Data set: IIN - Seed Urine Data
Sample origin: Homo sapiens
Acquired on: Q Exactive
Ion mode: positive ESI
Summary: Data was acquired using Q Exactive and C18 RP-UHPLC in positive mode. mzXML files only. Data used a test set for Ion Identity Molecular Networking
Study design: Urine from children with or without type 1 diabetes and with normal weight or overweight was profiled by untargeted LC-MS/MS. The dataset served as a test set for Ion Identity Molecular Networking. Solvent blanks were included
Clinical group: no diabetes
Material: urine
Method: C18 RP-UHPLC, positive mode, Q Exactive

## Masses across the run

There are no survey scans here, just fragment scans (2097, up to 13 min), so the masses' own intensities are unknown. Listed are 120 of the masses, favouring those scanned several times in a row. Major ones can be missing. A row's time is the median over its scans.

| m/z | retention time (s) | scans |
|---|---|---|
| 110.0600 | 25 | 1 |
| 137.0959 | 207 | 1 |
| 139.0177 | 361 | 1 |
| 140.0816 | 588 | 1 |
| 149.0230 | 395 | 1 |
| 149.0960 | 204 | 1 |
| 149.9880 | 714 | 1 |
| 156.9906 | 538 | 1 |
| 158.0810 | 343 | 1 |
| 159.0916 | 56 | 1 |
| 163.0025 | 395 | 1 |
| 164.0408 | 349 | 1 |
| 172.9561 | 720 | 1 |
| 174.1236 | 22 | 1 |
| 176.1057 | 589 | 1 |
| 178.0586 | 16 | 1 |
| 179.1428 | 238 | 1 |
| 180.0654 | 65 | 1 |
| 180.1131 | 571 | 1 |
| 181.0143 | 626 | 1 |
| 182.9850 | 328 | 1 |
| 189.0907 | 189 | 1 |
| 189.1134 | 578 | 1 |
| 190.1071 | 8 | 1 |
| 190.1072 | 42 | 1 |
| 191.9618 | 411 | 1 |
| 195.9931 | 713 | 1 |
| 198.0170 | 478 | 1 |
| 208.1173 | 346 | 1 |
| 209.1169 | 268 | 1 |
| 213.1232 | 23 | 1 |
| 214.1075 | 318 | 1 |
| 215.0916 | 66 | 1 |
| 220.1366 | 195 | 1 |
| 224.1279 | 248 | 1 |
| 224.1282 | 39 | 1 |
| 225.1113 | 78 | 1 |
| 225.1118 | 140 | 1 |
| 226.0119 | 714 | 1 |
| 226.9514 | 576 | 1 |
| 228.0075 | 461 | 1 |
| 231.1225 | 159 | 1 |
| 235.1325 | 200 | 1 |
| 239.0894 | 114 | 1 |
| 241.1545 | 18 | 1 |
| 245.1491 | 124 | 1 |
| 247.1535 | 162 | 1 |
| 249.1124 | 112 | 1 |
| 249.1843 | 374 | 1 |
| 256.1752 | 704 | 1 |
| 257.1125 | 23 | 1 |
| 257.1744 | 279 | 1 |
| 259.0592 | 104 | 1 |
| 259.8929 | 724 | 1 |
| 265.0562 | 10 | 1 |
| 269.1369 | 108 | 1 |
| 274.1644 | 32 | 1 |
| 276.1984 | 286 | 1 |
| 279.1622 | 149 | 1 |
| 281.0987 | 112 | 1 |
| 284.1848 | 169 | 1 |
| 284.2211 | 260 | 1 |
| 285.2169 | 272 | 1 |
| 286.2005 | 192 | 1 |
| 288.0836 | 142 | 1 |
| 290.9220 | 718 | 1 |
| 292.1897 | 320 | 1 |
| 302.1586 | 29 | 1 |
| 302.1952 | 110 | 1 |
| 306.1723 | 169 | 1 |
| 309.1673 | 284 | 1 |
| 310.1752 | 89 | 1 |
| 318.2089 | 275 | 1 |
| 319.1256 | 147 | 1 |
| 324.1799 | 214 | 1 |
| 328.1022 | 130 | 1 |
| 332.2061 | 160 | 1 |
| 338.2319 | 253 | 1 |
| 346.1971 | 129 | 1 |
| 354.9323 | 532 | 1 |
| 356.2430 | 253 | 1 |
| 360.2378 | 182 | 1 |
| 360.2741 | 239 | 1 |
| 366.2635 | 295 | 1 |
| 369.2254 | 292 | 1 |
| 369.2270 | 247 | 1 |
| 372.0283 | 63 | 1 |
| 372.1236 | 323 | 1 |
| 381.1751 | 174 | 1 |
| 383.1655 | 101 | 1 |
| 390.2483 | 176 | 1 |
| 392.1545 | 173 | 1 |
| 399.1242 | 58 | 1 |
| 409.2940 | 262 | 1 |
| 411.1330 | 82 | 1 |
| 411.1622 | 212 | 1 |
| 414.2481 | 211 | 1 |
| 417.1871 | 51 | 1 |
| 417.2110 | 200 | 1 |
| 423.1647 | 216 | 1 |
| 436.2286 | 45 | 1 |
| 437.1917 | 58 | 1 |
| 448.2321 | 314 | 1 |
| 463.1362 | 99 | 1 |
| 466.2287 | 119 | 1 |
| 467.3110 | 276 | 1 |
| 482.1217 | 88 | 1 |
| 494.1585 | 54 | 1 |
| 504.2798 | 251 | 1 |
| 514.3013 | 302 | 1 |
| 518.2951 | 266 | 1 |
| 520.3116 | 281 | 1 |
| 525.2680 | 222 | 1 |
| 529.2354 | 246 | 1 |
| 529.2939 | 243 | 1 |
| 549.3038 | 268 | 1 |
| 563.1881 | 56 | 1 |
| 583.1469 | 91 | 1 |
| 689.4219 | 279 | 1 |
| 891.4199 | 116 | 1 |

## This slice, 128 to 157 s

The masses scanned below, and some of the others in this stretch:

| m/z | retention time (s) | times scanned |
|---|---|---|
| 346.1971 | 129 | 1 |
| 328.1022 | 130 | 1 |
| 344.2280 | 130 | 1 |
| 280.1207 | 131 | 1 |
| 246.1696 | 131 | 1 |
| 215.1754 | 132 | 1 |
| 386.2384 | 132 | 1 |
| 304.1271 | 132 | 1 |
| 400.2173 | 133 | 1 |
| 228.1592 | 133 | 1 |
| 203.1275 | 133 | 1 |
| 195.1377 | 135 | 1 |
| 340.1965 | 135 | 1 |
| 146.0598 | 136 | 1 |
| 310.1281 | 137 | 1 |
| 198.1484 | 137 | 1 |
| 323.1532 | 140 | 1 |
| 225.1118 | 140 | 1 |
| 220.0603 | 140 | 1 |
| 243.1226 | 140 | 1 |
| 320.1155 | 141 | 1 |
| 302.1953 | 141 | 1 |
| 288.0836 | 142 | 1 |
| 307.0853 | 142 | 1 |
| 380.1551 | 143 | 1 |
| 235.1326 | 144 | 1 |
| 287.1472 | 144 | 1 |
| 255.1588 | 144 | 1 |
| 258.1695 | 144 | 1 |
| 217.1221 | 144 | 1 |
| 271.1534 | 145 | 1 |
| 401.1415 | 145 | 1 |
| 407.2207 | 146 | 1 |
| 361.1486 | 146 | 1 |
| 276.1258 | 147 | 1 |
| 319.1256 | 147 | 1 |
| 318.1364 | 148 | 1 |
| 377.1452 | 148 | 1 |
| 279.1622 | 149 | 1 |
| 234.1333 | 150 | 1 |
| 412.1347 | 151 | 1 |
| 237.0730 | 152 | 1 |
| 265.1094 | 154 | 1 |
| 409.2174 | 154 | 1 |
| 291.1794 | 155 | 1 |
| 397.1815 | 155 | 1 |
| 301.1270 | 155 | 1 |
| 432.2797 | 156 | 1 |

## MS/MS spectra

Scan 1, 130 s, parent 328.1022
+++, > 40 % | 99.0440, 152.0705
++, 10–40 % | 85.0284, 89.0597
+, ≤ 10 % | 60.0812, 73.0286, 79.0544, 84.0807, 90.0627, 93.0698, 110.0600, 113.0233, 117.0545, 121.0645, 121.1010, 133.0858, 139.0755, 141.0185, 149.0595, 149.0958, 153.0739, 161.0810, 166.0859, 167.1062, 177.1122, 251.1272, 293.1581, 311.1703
Composition C14H18NO8+; not identified further. Estimated probability 1.00. Likely class: Organooxygen compounds.
Annotated peaks:
- 73.0286: C3H5O2+
- 85.0284: C4H5O2+
- 89.0597: C4H9O2+
- 99.0440: C5H7O2+
- 117.0545: C5H9O3+
- 133.0858: C6H13O3+
- 152.0705: C8H10NO2+

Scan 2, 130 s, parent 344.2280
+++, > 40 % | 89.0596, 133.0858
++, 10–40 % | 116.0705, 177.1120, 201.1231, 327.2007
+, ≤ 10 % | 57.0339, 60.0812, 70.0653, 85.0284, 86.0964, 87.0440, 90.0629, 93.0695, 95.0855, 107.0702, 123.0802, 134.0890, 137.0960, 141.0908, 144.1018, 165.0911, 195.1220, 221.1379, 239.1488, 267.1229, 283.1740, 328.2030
Composition C14H34NO8+; not identified further. Estimated probability 1.00. Likely class: Organooxygen compounds.
Annotated peaks:
- 85.0284: C4H5O2+
- 89.0596: C4H9O2+
- 133.0858: C6H13O3+
- 141.0908: C8H13O2+
- 177.1120: C8H17O4+
- 327.2007: C14H31O8+ (loss of NH3)

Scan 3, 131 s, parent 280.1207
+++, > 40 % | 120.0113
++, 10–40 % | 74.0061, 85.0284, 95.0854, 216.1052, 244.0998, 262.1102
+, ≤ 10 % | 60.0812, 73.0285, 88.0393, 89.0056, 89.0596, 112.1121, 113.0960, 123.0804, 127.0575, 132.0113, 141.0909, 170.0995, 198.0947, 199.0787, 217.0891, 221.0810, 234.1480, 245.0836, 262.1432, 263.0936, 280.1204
C11H22NO5S+; most likely C11H21NO5S as [M+H]+. No structure assigned. Estimated probability 0.89. Likely class: Carboxylic acids and derivatives.
Candidates for C11H21NO5S [M+H]+, with the chance of each:
- CCCCCC(O)C(SCC(N)C(=O)O)C(=O)O (in silico) (0.15)
- something else (0.85)
Annotated peaks:
- 74.0061: C2H4NS+
- 85.0284: C4H5O2+
- 88.0393: C3H6NO2+
- 89.0596: C4H9O2+
- 95.0854: C7H11+
- 113.0960: C7H13O+
- 120.0113: C3H6NO2S+
- 123.0804: C8H11O+
- 127.0575: C7H11S+
- 198.0947: C10H16NOS+
- 216.1052: C10H18NO2S+ (loss of CH2O2 + H2O)
- 217.0891: C10H17O3S+ (loss of CH5NO2)
- 244.0998: C11H18NO3S+ (loss of 2 H2O)
- 245.0836: C11H17O4S+ (loss of H2O + NH3)
- 262.1102: C11H20NO4S+ (loss of H2O)
- 263.0936: C11H19O5S+ (loss of NH3)
- 280.1204: C11H22NO5S+ (precursor)

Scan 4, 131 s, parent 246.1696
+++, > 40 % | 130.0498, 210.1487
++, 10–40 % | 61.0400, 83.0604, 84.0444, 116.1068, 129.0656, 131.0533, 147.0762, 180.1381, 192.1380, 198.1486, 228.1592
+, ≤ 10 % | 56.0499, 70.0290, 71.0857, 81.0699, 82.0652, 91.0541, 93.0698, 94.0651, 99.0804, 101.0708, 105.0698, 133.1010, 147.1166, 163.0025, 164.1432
Composition C12H24NO4+; not identified further. Estimated probability 0.99.
Annotated peaks:
- 56.0499: C3H6N+
- 70.0290: C3H4NO+
- 71.0857: C5H11+
- 81.0699: C6H9+
- 82.0652: C5H8N+
- 84.0444: C4H6NO+
- 91.0541: C7H7+
- 93.0698: C7H9+
- 94.0651: C6H8N+
- 99.0804: C6H11O+
- 105.0698: C8H9+
- 116.1068: C6H14NO+
- 130.0498: C5H8NO3+
- 133.1010: C10H13+
- 147.1166: C11H15+
- 164.1432: C11H18N+
- 180.1381: C11H18NO+
- 192.1380: C12H18NO+ (loss of 3 H2O)
- 198.1486: C11H20NO2+ (loss of CH4O2)
- 210.1487: C12H20NO2+ (loss of 2 H2O)
- 228.1592: C12H22NO3+ (loss of H2O)

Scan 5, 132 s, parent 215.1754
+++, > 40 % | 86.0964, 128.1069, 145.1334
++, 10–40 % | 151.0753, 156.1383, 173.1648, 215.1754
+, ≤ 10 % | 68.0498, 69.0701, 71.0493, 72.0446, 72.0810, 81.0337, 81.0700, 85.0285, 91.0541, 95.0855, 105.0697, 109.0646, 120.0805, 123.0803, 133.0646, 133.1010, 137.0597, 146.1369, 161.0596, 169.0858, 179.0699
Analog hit: a known compound | CCC(=O)NCCCCCNC(C)=O | [M+H]+ | delta +14.0157 | +CH2. Likely C11H22N2O2, observed as [M+H]+. Most simply one more CH2 (methylated form or homolog), position undetermined. The link is tentative.
Annotated peaks:
- 69.0701: C5H9+
- 71.0493: C4H7O+
- 72.0446: C3H6NO+
- 72.0810: C4H10N+
- 86.0964: C5H12N+
- 109.0646: C7H9O+
- 128.1069: C7H14NO+ (loss of C4H9NO)
- 145.1334: C7H17N2O+ (loss of C4H6O)
- 156.1383: C9H18NO+ (loss of C2H5NO)
- 173.1648: C9H21N2O+ (loss of C2H2O)
- 215.1754: C11H23N2O2+ (precursor)

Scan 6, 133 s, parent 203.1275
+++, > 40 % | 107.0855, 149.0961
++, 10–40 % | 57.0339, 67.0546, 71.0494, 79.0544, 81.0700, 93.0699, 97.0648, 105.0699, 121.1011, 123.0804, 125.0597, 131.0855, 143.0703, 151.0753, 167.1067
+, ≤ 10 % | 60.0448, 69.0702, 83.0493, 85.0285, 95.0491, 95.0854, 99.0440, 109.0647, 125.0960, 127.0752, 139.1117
C10H19O4+; most likely C10H18O4 as [M+H]+. No structure assigned. Estimated probability 0.96.
Annotated peaks:
- 57.0339: C3H5O+
- 67.0546: C5H7+
- 69.0702: C5H9+
- 71.0494: C4H7O+
- 79.0544: C6H7+
- 81.0700: C6H9+
- 83.0493: C5H7O+
- 85.0285: C4H5O2+
- 93.0699: C7H9+
- 95.0491: C6H7O+
- 95.0854: C7H11+
- 97.0648: C6H9O+
- 99.0440: C5H7O2+
- 105.0699: C8H9+
- 107.0855: C8H11+
- 109.0647: C7H9O+
- 121.1011: C9H13+
- 123.0804: C8H11O+
- 125.0597: C7H9O2+
- 125.0960: C8H13O+ (loss of C2H6O3)
- 127.0752: C7H11O2+ (loss of C3H8O2)
- 131.0855: C10H11+
- 139.1117: C9H15O+ (loss of CH2O2 + H2O)
- 143.0703: C7H11O3+ (loss of C3H8O)
- 149.0961: C10H13O+ (loss of 3 H2O)
- 151.0753: C9H11O2+
- 167.1067: C10H15O2+ (loss of 2 H2O)

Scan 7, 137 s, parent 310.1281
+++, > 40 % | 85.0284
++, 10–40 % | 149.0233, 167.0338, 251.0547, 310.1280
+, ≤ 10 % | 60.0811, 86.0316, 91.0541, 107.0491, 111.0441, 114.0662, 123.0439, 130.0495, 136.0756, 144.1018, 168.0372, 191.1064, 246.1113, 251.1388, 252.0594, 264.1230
Composition C15H20NO6+; not identified further. Estimated probability 0.94.
Annotated peaks:
- 85.0284: C4H5O2+
- 136.0756: C8H10NO+
- 149.0233: C8H5O3+
- 167.0338: C8H7O4+
- 251.0547: C12H11O6+ (loss of C3H9N)
- 310.1280: C15H20NO6+ (precursor)

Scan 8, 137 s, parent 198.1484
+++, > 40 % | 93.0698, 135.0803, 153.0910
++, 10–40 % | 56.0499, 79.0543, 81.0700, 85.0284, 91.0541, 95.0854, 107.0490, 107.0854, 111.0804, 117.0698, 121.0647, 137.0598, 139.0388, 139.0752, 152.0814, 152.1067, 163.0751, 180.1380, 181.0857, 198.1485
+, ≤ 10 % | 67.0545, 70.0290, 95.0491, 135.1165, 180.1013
Composition C11H20NO2+; not identified further. Estimated probability 0.92.
Annotated peaks:
- 56.0499: C3H6N+
- 67.0545: C5H7+
- 70.0290: C3H4NO+
- 79.0543: C6H7+
- 81.0700: C6H9+
- 85.0284: C4H5O2+
- 91.0541: C7H7+
- 93.0698: C7H9+
- 95.0491: C6H7O+
- 95.0854: C7H11+
- 107.0490: C7H7O+
- 107.0854: C8H11+ (loss of C3H9NO2)
- 111.0804: C7H11O+ (loss of C4H9NO)
- 117.0698: C9H9+
- 121.0647: C8H9O+
- 135.0803: C9H11O+
- 135.1165: C10H15+ (loss of CH5NO2)
- 139.0752: C8H11O2+ (loss of C3H9N)
- 152.1067: C9H14NO+ (loss of C2H6O)
- 153.0910: C9H13O2+ (loss of C2H7N)
- 180.1380: C11H18NO+ (loss of H2O)
- 198.1485: C11H20NO2+ (precursor)

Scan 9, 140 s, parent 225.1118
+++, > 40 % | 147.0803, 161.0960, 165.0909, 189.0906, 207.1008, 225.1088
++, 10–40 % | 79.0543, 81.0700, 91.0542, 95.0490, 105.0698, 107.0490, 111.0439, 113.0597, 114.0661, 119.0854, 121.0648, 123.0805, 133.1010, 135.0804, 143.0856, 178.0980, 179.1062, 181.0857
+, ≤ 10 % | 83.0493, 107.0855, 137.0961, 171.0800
Composition C12H17O4+; not identified further. Estimated probability 1.00.
Annotated peaks:
- 79.0543: C6H7+
- 81.0700: C6H9+
- 83.0493: C5H7O+
- 91.0542: C7H7+
- 95.0490: C6H7O+
- 105.0698: C8H9+
- 107.0490: C7H7O+
- 107.0855: C8H11+
- 111.0439: C6H7O2+
- 113.0597: C6H9O2+
- 119.0854: C9H11+
- 121.0648: C8H9O+
- 123.0805: C8H11O+
- 133.1010: C10H13+ (loss of C2H4O4)
- 135.0804: C9H11O+ (loss of C3H6O3)
- 137.0961: C9H13O+ (loss of C3H4O3)
- 143.0856: C11H11+
- 147.0803: C10H11O+ (loss of C2H6O3)
- 161.0960: C11H13O+ (loss of CH2O2 + H2O)
- 165.0909: C10H13O2+ (loss of C2H4O2)
- 171.0800: C12H11O+ (loss of 3 H2O)
- 178.0980: C11H14O2+•
- 179.1062: C11H15O2+ (loss of CH2O2)
- 181.0857: C10H13O3+ (loss of C2H4O)
- 189.0906: C12H13O2+ (loss of 2 H2O)
- 207.1008: C12H15O3+ (loss of H2O)

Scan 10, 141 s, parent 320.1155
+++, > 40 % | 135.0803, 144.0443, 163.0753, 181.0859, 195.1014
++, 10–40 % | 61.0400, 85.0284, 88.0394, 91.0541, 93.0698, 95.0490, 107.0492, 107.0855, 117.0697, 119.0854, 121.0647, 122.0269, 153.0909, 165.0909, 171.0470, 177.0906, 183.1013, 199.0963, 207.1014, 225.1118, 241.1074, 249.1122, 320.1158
C13H22NO6S+; most likely C13H21NO6S as [M+H]+. No structure assigned. Estimated probability 0.93.
Annotated peaks:
- 85.0284: C4H5O2+
- 88.0394: C3H6NO2+
- 91.0541: C7H7+
- 93.0698: C7H9+
- 95.0490: C6H7O+
- 107.0492: C7H7O+
- 107.0855: C8H11+
- 117.0697: C9H9+
- 119.0854: C9H11+
- 121.0647: C8H9O+
- 122.0269: C3H8NO2S+
- 135.0803: C9H11O+
- 144.0443: C9H6NO+
- 153.0909: C9H13O2+
- 163.0753: C10H11O2+
- 165.0909: C10H13O2+
- 171.0470: C8H11O2S+
- 177.0906: C11H13O2+
- 181.0859: C10H13O3+
- 183.1013: C10H15O3+
- 195.1014: C11H15O3+
- 199.0963: C10H15O4+
- 207.1014: C12H15O3+
- 225.1118: C12H17O4+ (loss of CH5NO2S)
- 241.1074: C12H17O5+ (loss of CH5NOS)
- 320.1158: C13H22NO6S+ (precursor)

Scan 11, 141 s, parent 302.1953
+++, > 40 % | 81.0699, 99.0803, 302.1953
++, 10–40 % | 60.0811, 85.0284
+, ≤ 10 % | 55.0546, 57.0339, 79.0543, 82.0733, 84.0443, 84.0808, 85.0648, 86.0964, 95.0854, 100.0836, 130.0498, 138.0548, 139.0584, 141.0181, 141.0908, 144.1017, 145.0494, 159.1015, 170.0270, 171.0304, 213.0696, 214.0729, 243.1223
C15H28NO5+; most likely C15H27NO5 as [M+H]+. No structure assigned. Estimated probability 0.93.
Candidates for C15H27NO5 [M+H]+, with the chance of each:
- CC1CCCC(CC(=O)OC(CC(=O)[O-])C[N+](C)(C)C)O1 (in silico) (0.12)
- CCC1CCC(CC(=O)OC(CC(=O)[O-])C[N+](C)(C)C)O1 (in silico) (0.03)
- something else (0.85)
Annotated peaks:
- 60.0811: C3H10N+
- 81.0699: C6H9+
- 85.0284: C4H5O2+
- 99.0803: C6H11O+
- 144.1017: C7H14NO2+
- 159.1015: C8H15O3+
- 243.1223: C12H19O5+ (loss of C3H9N)
- 302.1953: C15H28NO5+ (precursor)

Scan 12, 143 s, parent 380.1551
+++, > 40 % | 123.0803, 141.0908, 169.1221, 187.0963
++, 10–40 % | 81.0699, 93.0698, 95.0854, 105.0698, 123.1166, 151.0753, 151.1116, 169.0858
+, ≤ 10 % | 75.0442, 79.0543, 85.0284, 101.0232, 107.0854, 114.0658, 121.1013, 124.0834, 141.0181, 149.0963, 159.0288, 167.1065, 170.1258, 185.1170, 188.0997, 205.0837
C15H26NO10+; most likely C15H22O10 as [M+NH4]+. No structure assigned. Estimated probability 0.88.
Annotated peaks:
- 75.0442: C3H7O2+
- 79.0543: C6H7+
- 81.0699: C6H9+
- 85.0284: C4H5O2+
- 93.0698: C7H9+
- 95.0854: C7H11+
- 105.0698: C8H9+
- 107.0854: C8H11+
- 123.0803: C8H11O+
- 123.1166: C9H15+
- 141.0181: C6H5O4+
- 141.0908: C8H13O2+
- 151.0753: C9H11O2+
- 151.1116: C10H15O+
- 167.1065: C10H15O2+
- 169.0858: C9H13O3+
- 169.1221: C10H17O2+
- 185.1170: C10H17O3+
- 187.0963: C9H15O4+

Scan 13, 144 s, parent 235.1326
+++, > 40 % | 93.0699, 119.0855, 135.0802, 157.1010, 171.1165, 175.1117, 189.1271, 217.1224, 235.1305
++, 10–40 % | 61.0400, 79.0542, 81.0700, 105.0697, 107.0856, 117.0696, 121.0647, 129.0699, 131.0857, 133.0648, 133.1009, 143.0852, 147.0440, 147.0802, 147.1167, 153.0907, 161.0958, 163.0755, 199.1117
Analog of Damsin (C=C1C(=O)OC2C1CCC(C)C1CCC(=O)C12C); mass difference -14.0157, -CH2. Formula C14H18O3, [M+H]+. The formula is firmer than the structure.
Annotated peaks:
- 79.0542: C6H7+
- 81.0700: C6H9+
- 93.0699: C7H9+
- 105.0697: C8H9+
- 107.0856: C8H11+
- 117.0696: C9H9+
- 119.0855: C9H11+
- 121.0647: C8H9O+
- 129.0699: C10H9+
- 131.0857: C10H11+
- 133.0648: C9H9O+
- 133.1009: C10H13+
- 135.0802: C9H11O+
- 143.0852: C11H11+ (loss of C3H8O3)
- 147.0440: C9H7O2+ (loss of C5H12O)
- 147.0802: C10H11O+ (loss of C4H8O2)
- 147.1167: C11H15+ (loss of C3H4O3)
- 157.1010: C12H13+ (loss of C2H6O3)
- 161.0958: C11H13O+ (loss of C3H6O2)
- 171.1165: C13H15+ (loss of CH2O2 + H2O)
- 175.1117: C12H15O+ (loss of C2H4O2)
- 189.1271: C13H17O+ (loss of CH2O2)
- 199.1117: C14H15O+ (loss of 2 H2O)
- 217.1224: C14H17O2+ (loss of H2O)
- 235.1305: C14H19O3+ (precursor)

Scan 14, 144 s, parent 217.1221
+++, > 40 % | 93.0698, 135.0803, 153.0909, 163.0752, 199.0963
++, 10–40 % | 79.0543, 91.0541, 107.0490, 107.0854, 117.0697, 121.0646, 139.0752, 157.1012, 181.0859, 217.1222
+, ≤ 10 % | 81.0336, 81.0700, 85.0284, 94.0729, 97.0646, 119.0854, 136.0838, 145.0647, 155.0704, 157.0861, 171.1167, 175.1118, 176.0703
Elutes with scan 13, and together they fit one molecule, C14H18O3, as [M+H]+ there and [M+H-H2O]+ here. The ion is then C14H17O2+.
Annotated peaks:
- 79.0543: C6H7+
- 81.0336: C5H5O+
- 81.0700: C6H9+
- 85.0284: C4H5O2+
- 91.0541: C7H7+
- 93.0698: C7H9+
- 97.0646: C6H9O+
- 107.0490: C7H7O+
- 107.0854: C8H11+
- 117.0697: C9H9+
- 119.0854: C9H11+ (loss of C5H6O2)
- 121.0646: C8H9O+ (loss of C6H8O)
- 135.0803: C9H11O+ (loss of C5H6O)
- 139.0752: C8H11O2+ (loss of C6H6)
- 145.0647: C10H9O+ (loss of C4H8O)
- 153.0909: C9H13O2+ (loss of C5H4)
- 157.1012: C12H13+ (loss of C2H4O2)
- 163.0752: C10H11O2+ (loss of C4H6)
- 171.1167: C13H15+ (loss of CH2O2)
- 175.1118: C12H15O+ (loss of C2H2O)
- 217.1222: C14H17O2+ (precursor)

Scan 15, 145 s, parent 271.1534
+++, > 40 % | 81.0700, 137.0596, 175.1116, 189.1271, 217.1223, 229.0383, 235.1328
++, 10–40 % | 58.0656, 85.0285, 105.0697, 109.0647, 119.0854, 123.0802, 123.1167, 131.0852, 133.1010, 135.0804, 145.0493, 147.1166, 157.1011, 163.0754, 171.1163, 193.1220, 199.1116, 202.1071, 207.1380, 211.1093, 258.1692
C14H23O5+; most likely C14H22O5 as [M+H]+. No structure assigned. Estimated probability 0.96.
Annotated peaks:
- 81.0700: C6H9+
- 85.0285: C4H5O2+
- 105.0697: C8H9+
- 109.0647: C7H9O+
- 119.0854: C9H11+
- 123.0802: C8H11O+
- 123.1167: C9H15+
- 131.0852: C10H11+
- 133.1010: C10H13+
- 135.0804: C9H11O+
- 137.0596: C8H9O2+
- 145.0493: C6H9O4+
- 147.1166: C11H15+
- 157.1011: C12H13+
- 171.1163: C13H15+
- 175.1116: C12H15O+
- 189.1271: C13H17O+
- 193.1220: C12H17O2+ (loss of C2H6O3)
- 199.1116: C14H15O+
- 207.1380: C13H19O2+ (loss of CH2O2 + H2O)
- 217.1223: C14H17O2+ (loss of 3 H2O)
- 235.1328: C14H19O3+ (loss of 2 H2O)

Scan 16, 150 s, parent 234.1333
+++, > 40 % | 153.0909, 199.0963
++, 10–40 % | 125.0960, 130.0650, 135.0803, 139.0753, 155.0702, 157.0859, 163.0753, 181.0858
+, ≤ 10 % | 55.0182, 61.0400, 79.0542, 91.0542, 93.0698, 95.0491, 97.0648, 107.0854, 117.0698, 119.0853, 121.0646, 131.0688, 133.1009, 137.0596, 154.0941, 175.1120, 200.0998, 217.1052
C10H20NO5+; most likely C10H16O5 as [M+NH4]+. No structure assigned. Estimated probability 0.93.
Annotated peaks:
- 93.0698: C7H9+
- 107.0854: C8H11+
- 117.0698: C9H9+
- 125.0960: C8H13O+
- 135.0803: C9H11O+
- 139.0753: C8H11O2+
- 153.0909: C9H13O2+
- 155.0702: C8H11O3+
- 157.0859: C8H13O3+ (loss of C2H7NO2)
- 163.0753: C10H11O2+
- 181.0858: C10H13O3+ (loss of 2 H2O + NH3)
- 199.0963: C10H15O4+ (loss of H2O + NH3)

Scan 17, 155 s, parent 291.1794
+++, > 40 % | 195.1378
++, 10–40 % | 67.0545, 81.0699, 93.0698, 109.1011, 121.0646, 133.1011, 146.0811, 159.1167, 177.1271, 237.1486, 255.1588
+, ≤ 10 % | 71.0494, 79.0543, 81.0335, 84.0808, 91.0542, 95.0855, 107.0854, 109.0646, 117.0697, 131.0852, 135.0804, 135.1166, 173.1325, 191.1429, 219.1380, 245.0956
C14H27O6+; most likely C14H26O6 as [M+H]+. No structure assigned. Estimated probability 0.91.
Annotated peaks:
- 67.0545: C5H7+
- 71.0494: C4H7O+
- 79.0543: C6H7+
- 81.0335: C5H5O+
- 81.0699: C6H9+
- 91.0542: C7H7+
- 93.0698: C7H9+
- 95.0855: C7H11+
- 107.0854: C8H11+
- 109.0646: C7H9O+
- 109.1011: C8H13+
- 117.0697: C9H9+
- 121.0646: C8H9O+
- 131.0852: C10H11+
- 133.1011: C10H13+
- 135.0804: C9H11O+
- 135.1166: C10H15+
- 159.1167: C12H15+
- 173.1325: C13H17+
- 177.1271: C12H17O+
- 191.1429: C13H19O+
- 195.1378: C12H19O2+
- 219.1380: C14H19O2+
- 237.1486: C14H21O3+ (loss of 3 H2O)
- 255.1588: C14H23O4+ (loss of 2 H2O)

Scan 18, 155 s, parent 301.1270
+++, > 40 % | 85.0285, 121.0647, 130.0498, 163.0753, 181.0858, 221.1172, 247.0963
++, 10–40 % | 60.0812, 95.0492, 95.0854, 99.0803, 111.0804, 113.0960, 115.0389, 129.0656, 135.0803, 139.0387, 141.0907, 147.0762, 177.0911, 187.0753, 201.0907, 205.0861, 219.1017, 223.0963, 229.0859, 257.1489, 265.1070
Likely calcium adduct ion: CaC8H25N2O7+. Estimated probability 0.52.

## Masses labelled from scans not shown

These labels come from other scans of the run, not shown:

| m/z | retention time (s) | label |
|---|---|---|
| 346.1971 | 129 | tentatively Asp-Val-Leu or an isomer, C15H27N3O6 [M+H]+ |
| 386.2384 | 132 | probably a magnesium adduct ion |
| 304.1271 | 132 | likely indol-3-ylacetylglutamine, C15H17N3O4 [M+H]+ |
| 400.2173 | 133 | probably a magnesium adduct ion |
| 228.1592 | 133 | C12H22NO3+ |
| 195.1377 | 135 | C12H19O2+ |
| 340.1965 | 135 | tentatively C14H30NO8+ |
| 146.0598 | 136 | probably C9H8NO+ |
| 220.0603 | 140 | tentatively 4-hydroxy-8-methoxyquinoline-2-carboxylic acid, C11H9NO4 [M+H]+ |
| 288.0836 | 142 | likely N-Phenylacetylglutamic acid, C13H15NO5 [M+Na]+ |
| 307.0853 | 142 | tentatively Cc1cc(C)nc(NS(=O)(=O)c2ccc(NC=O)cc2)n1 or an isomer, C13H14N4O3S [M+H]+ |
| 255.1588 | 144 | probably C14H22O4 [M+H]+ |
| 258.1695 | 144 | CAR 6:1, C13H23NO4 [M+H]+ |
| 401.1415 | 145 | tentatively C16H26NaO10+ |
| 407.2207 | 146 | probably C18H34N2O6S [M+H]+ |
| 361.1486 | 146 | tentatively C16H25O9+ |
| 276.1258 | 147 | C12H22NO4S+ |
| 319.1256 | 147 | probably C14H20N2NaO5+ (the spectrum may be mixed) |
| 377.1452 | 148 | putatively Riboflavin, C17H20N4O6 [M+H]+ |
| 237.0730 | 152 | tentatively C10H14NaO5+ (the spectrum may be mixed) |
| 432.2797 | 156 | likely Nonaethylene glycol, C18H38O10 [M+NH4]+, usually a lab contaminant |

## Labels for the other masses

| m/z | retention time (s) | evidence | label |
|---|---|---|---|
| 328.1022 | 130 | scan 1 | C14H18NO8+ |
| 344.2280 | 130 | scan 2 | C14H34NO8+ |
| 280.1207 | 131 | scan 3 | probably C11H21NO5S [M+H]+ |
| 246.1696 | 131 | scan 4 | C12H24NO4+ |
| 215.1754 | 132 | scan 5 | probably C11H22N2O2 [M+H]+ |
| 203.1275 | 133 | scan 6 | probably C10H18O4 [M+H]+ |
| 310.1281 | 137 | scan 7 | C15H20NO6+ |
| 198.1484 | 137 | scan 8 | C11H20NO2+ |
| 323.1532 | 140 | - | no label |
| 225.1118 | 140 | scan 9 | C12H17O4+ |
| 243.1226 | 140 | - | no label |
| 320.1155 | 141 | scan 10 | probably C13H21NO6S [M+H]+ |
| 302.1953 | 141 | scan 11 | probably C15H27NO5 [M+H]+ |
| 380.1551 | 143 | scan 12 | probably C15H22O10 [M+NH4]+ |
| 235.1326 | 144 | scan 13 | probably C14H18O3 [M+H]+ |
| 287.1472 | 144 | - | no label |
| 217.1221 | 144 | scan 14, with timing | probably [M+H-H2O]+ of the molecule that gives 235.1326 (C14H18O3) |
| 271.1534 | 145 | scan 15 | probably C14H22O5 [M+H]+ |
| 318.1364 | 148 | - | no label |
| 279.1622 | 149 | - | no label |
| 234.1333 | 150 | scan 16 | probably C10H16O5 [M+NH4]+ |
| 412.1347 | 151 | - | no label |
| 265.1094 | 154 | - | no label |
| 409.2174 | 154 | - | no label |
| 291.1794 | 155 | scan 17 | probably C14H26O6 [M+H]+ |
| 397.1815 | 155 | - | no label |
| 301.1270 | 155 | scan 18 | probably a calcium adduct ion |

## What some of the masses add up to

- At 144 s, 2 masses probably come from one molecule, C14H18O3: 235.1326 [M+H]+ and 217.1221 [M+H-H2O]+.